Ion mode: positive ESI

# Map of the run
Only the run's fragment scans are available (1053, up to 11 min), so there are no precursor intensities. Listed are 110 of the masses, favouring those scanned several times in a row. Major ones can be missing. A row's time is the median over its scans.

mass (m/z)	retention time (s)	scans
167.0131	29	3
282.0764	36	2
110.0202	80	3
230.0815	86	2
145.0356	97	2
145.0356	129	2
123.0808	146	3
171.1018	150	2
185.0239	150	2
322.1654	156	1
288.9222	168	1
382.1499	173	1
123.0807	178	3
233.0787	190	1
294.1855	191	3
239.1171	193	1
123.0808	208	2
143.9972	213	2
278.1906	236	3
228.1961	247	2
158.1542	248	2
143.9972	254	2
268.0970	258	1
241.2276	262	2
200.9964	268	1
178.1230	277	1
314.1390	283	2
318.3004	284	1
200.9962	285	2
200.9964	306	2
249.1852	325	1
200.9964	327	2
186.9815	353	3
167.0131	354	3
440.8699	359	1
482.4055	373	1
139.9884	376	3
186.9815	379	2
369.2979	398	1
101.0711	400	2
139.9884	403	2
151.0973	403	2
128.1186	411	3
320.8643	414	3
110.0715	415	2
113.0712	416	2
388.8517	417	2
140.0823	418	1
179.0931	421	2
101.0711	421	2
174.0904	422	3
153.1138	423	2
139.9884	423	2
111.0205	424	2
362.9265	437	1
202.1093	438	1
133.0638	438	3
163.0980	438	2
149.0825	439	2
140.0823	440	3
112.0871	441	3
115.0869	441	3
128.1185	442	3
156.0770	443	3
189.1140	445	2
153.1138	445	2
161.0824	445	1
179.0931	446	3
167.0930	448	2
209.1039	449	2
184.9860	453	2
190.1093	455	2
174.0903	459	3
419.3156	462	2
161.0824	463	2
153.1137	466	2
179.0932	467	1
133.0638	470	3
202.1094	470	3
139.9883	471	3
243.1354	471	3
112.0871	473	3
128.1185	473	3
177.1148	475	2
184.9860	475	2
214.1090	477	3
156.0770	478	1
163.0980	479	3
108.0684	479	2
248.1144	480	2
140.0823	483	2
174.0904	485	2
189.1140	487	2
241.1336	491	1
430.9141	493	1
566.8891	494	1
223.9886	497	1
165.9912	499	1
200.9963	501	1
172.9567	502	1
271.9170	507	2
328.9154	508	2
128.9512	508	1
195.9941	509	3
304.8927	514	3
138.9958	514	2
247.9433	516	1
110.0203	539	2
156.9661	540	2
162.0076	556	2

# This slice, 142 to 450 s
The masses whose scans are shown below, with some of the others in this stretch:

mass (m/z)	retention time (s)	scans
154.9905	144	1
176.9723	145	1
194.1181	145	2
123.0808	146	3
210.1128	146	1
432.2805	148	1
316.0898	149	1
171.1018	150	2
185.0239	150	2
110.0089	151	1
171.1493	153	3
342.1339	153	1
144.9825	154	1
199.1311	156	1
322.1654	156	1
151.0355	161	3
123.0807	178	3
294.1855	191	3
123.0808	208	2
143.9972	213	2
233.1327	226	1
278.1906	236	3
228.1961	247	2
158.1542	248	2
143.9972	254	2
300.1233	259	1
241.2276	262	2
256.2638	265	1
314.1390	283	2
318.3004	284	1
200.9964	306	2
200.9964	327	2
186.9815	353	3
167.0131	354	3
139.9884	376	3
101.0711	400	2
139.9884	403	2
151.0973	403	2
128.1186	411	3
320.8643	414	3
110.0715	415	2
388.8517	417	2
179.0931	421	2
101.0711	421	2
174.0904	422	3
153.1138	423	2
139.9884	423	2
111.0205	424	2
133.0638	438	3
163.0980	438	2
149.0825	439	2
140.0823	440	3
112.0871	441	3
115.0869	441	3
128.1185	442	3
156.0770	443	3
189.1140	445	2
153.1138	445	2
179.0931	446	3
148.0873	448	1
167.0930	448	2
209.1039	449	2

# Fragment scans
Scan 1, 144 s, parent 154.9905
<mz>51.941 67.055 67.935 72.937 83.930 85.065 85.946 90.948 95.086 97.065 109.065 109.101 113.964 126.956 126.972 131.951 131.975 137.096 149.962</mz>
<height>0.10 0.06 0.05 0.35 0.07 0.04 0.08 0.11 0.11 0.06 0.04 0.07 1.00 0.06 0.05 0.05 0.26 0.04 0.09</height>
Likely inorganic or metal-containing ion. Confidence 0.80.

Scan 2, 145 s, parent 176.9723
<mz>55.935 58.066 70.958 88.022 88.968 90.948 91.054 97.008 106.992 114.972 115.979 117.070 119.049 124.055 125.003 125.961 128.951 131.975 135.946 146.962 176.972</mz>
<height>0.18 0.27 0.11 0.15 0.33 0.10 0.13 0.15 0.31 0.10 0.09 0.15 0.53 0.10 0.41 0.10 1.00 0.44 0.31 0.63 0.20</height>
Reads as iron adduct ion (FeC3H7NO4+). Confidence 0.95.

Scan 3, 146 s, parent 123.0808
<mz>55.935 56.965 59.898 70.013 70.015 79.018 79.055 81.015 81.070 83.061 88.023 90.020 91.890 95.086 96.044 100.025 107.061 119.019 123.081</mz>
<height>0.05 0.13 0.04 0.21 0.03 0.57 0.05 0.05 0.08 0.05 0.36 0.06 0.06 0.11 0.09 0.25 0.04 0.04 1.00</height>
Likely formula C8H10O ([M+H]+, ion C8H11O+).

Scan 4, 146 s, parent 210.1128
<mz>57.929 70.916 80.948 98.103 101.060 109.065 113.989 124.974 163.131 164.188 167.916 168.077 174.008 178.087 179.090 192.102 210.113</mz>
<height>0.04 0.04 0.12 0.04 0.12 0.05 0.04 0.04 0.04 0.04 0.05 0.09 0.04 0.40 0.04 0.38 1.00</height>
Likely formula C11H15NO3 ([M+H]+, ion C11H16NO3+). Confidence 0.72.
Peak formulas, by exact mass:
101.060 C5H9O2+
109.065 C7H9O+
178.087 C10H12NO2+ loss of CH4O
192.102 C11H14NO2+ loss of H2O
210.113 precursor

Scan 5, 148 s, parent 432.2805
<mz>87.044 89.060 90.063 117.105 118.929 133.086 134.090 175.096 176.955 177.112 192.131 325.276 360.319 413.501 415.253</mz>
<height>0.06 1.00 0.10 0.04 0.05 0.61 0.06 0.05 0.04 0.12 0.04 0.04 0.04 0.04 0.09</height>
[M+NH4]+ of C18H38O10, probably Nonaethylene glycol, OCCOCCOCCOCCOCCOCCOCCOCCOCCO. Confidence 0.85. Likely class: Organooxygen compounds.
Ranked candidates for C18H38O10 [M+NH4]+:
Nonaethylene glycol, OCCOCCOCCOCCOCCOCCOCCOCCOCCO, p=85%
none of these, p=15%
Peak formulas, by exact mass:
87.044 C4H7O2+
89.060 C4H9O2+
133.086 C6H13O3+
175.096 C8H15O4+
177.112 C8H17O4+

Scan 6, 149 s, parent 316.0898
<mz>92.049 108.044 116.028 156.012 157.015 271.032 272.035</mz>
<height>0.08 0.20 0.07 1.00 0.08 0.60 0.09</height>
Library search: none. Formula: undetermined. Precursor loses C2H7N to 271.032. By mass alone: 108.044 C6H6NO+, 92.049 C6H6N+.

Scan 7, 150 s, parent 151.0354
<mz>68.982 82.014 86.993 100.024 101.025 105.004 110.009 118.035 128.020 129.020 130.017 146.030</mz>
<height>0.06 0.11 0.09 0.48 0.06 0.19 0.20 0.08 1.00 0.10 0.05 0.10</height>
Reads as magnesium adduct ion (MgC5H7N2O2+). Confidence 0.79.

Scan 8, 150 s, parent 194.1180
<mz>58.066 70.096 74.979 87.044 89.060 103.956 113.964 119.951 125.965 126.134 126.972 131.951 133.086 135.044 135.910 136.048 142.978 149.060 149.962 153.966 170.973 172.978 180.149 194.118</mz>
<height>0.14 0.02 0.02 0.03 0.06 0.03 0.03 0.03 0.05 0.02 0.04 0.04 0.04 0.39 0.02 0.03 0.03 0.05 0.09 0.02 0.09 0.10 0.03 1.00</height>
Likely formula C11H15NO2 ([M+H]+, ion C11H16NO2+). This scan alone may not settle the call. Confidence 0.76.
Peak formulas, by exact mass:
58.066 C3H8N+
87.044 C4H7O2+
135.044 C8H7O2+ loss of C3H9N
149.060 C9H9O2+ loss of C2H7N
194.118 precursor

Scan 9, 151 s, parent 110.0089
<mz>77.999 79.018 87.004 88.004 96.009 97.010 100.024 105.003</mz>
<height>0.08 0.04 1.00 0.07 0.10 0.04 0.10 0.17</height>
Reads as magnesium adduct ion (MgC3H4NO2+). Confidence 0.94.

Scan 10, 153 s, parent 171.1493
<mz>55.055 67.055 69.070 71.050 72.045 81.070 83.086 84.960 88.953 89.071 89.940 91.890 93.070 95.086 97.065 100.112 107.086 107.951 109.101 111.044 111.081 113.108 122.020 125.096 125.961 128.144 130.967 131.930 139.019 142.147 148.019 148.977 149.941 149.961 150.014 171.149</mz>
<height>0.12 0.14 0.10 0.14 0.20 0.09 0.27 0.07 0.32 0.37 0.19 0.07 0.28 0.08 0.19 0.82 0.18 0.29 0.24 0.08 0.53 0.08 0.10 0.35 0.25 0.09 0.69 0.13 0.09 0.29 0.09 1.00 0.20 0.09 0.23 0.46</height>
Likely formula C9H18N2O ([M+H]+, ion C9H19N2O+). Confidence 0.81.
Peak formulas, by exact mass:
55.055 C4H7+
67.055 C5H7+
69.070 C5H9+
71.050 C4H7O+
72.045 C3H6NO+ loss of C6H13N
81.070 C6H9+ loss of C3H10N2O
83.086 C6H11+ loss of C3H8N2O
89.071 C3H9N2O+ loss of C6H10
93.070 C7H9+
95.086 C7H11+ loss of C2H8N2O
97.065 C6H9O+ loss of C3H10N2
100.112 C6H14N+ loss of C3H5NO
107.086 C8H11+
109.101 C8H13+ loss of CH6N2O
111.081 C7H11O+ loss of C2H8N2
113.108 C6H13N2+ loss of C3H6O
125.096 C8H13O+ loss of CH6N2
128.144 C8H18N+ loss of HNCO
171.149 precursor

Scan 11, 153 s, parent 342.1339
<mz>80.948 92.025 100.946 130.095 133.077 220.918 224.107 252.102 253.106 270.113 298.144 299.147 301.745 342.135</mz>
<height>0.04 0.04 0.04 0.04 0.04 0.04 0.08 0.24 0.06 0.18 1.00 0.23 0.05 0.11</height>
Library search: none. Ranked ion formulas (unconfirmed): C19H20NO5+ 0.62. If right, neutral C19H19NO5, [M+H]+. If C19H20NO5+: fragments: 298.144 C18H20NO3+, 270.113 C16H16NO3+, 252.102 C16H14NO2+, 224.107 C15H14NO+. Precursor loses CO2 to 298.144.

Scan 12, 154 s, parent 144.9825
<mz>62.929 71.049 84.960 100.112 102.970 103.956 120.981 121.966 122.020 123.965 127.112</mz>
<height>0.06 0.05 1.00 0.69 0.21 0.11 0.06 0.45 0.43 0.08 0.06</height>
Likely inorganic or metal-containing ion. Confidence 0.80.

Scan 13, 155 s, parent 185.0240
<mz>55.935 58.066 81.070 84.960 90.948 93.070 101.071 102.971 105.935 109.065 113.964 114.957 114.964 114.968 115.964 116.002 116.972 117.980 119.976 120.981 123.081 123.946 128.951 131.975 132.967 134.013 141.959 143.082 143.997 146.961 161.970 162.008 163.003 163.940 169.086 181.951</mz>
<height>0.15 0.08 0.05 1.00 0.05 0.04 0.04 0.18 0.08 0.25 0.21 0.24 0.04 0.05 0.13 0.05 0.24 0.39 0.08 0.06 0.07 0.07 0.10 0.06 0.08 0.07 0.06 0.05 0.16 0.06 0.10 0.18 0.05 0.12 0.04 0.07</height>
Likely inorganic or metal-containing ion. Confidence 0.80.

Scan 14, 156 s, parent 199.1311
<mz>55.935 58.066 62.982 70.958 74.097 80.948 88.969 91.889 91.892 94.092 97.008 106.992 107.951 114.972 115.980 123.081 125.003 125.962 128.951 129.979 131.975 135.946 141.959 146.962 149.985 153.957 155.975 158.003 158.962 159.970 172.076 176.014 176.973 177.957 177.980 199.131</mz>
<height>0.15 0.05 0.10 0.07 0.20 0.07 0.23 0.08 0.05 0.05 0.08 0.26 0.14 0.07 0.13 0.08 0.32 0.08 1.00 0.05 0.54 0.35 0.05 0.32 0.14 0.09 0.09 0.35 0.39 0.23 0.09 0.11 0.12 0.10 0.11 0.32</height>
Best ion formula, uncertain: C14H16N+. What was isolated is the M+1 isotope of that ion.

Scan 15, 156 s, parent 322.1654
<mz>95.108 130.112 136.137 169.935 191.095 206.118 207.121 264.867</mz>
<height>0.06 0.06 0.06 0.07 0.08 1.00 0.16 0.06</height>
Best ion formula, uncertain: C17H24NO5+. This scan alone may not settle the call. Confidence 0.79.
Ranked candidates for C17H23NO5 [M+H]+:
diethyl 2-acetamido-2-[(4-methylphenyl)methyl]propanedioate, CCOC(=O)C(Cc1ccc(C)cc1)(NC(C)=O)C(=O)OCC, p=10%
diethyl 2-acetamido-2-(2-phenylethyl)propanedioate, CCOC(=O)C(CCc1ccccc1)(NC(C)=O)C(=O)OCC, p=3%
none of these, p=87%
Peak formulas, by exact mass:
206.118 C12H16NO2+

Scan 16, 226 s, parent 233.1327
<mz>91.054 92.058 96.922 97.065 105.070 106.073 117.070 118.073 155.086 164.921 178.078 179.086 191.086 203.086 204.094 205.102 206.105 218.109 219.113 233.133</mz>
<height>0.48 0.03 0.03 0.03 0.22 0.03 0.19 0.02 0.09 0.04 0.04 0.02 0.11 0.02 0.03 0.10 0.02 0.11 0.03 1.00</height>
Ion formula C18H17+; adduct and structure open. Confidence 1.00.
Peak formulas, by exact mass:
91.054 C7H7+
105.070 C8H9+
117.070 C9H9+
155.086 C12H11+ loss of C6H6
179.086 C14H11+ loss of C4H6
191.086 C15H11+ loss of C3H6
203.086 C16H11+ loss of C2H6
205.102 C16H13+ loss of C2H4
218.109 C17H14+•
233.133 precursor

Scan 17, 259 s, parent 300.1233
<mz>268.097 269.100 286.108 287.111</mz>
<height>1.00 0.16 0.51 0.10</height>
Likely formula C17H17NO4 ([M+H]+, ion C17H18NO4+). Confidence 0.97. Likely class: Coumarins and derivatives.
Ranked candidates for C17H17NO4 [M+H]+:
COC(=O)c1cc2cc3c4c(c2oc1=O)CCCN4CCC3 (in silico), p=20%
none of these, p=80%
Peak formulas, by exact mass:
268.097 C16H14NO3+ loss of CH4O
286.108 C16H16NO4+ loss of CH2

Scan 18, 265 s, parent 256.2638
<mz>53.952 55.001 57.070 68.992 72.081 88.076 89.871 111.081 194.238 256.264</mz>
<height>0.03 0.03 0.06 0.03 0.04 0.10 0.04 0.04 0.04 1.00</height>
Likely formula C16H33NO ([M+H]+, ion C16H34NO+). Confidence 0.93.
Peak formulas, by exact mass:
57.070 C4H9+
72.081 C4H10N+
88.076 C4H10NO+
111.081 C7H11O+
256.264 precursor

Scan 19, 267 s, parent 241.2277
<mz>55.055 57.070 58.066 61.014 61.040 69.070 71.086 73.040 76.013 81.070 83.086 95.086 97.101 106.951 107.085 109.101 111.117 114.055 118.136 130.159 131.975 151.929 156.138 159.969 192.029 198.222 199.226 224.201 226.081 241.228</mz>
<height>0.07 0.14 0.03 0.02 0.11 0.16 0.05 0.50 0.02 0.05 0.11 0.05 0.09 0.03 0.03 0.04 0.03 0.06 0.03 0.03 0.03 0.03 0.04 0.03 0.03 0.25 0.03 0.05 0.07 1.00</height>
Likely formula C14H28N2O ([M+H]+, ion C14H29N2O+). Confidence 0.89.
Ranked candidates for C14H28N2O [M+H]+:
5,5-dipentyl-1,3-diazinan-2-one, CCCCCC1(CCCCC)CNC(=O)NC1, p=8%
4-undecylimidazolidin-2-one, CCCCCCCCCCCC1CNC(=O)N1, p=8%
none of these, p=84%
Peak formulas, by exact mass:
55.055 C4H7+
57.070 C4H9+
58.066 C3H8N+
69.070 C5H9+
71.086 C5H11+
73.040 C2H5N2O+
81.070 C6H9+
83.086 C6H11+
95.086 C7H11+
97.101 C7H13+
107.085 C8H11+
109.101 C8H13+
111.117 C8H15+
130.159 C8H20N+
156.138 C9H18NO+ loss of C5H11N
198.222 C13H28N+ loss of HNCO
224.201 C14H26NO+ loss of NH3
241.228 precursor

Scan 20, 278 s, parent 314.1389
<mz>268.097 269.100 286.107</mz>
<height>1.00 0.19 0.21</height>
Coumarin 314, CCOC(=O)c1cc2cc3c4c(c2oc1=O)CCCN4CCC3; C18H19NO4, [M+H]+. No standard was run. Confidence 0.94. Likely class: Coumarins and derivatives.
Ranked candidates for C18H19NO4 [M+H]+:
Coumarin 314, CCOC(=O)c1cc2cc3c4c(c2oc1=O)CCCN4CCC3, p=94%
none of these, p=6%
Peak formulas, by exact mass:
268.097 C16H14NO3+ loss of C2H6O
286.107 C16H16NO4+ loss of C2H4

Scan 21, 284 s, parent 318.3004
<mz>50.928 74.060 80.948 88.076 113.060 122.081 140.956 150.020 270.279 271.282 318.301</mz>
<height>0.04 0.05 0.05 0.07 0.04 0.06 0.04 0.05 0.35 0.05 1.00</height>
Ion formula C18H40NO3+; adduct and structure open. Confidence 0.96.
Ranked candidates for C18H40NO3 [M]+:
CCCCCCCCCCCCCC[N+](O)(CCO)CCO (in silico), p=15%
CCCCCCCCCCCCCC[N+](CO)(CO)CCO (in silico), p=5%
none of these, p=80%
Peak formulas, by exact mass:
74.060 C3H8NO+
88.076 C4H10NO+
113.060 C6H9O2+
122.081 C4H12NO3+
270.279 C17H36NO+ loss of CH4O2
318.301 precursor

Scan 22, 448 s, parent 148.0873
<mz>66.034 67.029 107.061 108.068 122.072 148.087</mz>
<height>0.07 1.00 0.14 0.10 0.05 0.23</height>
Ion formula C8H10N3+; adduct and structure open. Confidence 1.00.
Ranked candidates for C8H9N3 [M+H]+:
5,7-dimethylimidazo[1,2-a]pyrimidine, Cc1cc(C)n2ccnc2n1, p=10%
none of these, p=90%
Peak formulas, by exact mass:
66.034 C4H4N+ loss of C4H6N2
67.029 C3H3N2+ loss of C5H7N
107.061 C6H7N2+ loss of C2H3N
122.072 C6H8N3+ loss of C2H2
148.087 precursor

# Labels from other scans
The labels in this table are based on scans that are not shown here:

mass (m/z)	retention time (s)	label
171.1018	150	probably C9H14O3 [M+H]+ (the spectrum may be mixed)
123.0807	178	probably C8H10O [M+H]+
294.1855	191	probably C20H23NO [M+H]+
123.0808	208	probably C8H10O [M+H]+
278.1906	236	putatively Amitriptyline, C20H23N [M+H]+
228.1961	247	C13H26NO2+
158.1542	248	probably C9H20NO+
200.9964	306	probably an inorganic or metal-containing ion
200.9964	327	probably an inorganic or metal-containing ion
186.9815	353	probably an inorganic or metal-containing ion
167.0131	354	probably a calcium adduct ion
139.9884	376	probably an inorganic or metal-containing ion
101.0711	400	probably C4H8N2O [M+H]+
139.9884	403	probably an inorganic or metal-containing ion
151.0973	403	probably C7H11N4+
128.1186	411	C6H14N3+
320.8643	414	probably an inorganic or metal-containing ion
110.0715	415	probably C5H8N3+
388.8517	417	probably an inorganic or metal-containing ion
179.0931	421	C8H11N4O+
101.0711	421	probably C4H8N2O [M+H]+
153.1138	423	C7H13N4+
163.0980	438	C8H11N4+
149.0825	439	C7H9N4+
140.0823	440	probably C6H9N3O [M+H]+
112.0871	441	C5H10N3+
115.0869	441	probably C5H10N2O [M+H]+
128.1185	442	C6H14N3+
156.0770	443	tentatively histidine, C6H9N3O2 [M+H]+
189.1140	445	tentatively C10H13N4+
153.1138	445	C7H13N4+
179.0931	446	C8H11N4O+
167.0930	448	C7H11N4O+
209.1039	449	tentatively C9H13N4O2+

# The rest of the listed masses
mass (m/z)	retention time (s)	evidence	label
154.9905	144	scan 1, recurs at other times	probably an inorganic or metal-containing ion (perhaps background, or a peak's tail)
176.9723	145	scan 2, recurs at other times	probably an iron adduct ion (perhaps background, or a peak's tail)
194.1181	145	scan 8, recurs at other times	probably C11H15NO2 [M+H]+ (perhaps background, or a peak's tail)
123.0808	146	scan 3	probably C8H10O [M+H]+
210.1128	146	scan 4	probably C11H15NO3 [M+H]+
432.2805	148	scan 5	likely Nonaethylene glycol, C18H38O10 [M+NH4]+, usually a lab contaminant
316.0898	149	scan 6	unlabelled
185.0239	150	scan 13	probably an inorganic or metal-containing ion
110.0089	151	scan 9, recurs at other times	probably a magnesium adduct ion (perhaps background, or a peak's tail)
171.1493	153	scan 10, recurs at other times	probably C9H18N2O [M+H]+ (perhaps background, or a peak's tail)
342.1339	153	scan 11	unlabelled
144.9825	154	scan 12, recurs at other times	probably an inorganic or metal-containing ion (perhaps background, or a peak's tail)
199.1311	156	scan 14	perhaps an isotope peak of C14H16N+
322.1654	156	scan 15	tentatively C17H24NO5+
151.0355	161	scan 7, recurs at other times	probably a magnesium adduct ion (perhaps background, or a peak's tail)
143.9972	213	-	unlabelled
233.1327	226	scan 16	C18H17+
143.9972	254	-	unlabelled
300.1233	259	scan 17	probably C17H17NO4 [M+H]+
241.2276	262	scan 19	probably C14H28N2O [M+H]+
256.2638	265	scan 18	probably C16H33NO [M+H]+
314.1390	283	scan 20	Coumarin 314, C18H19NO4 [M+H]+, usually a lab contaminant
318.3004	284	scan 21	C18H40NO3+
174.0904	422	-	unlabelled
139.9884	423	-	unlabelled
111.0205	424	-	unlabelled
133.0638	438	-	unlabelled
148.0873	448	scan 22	C8H10N3+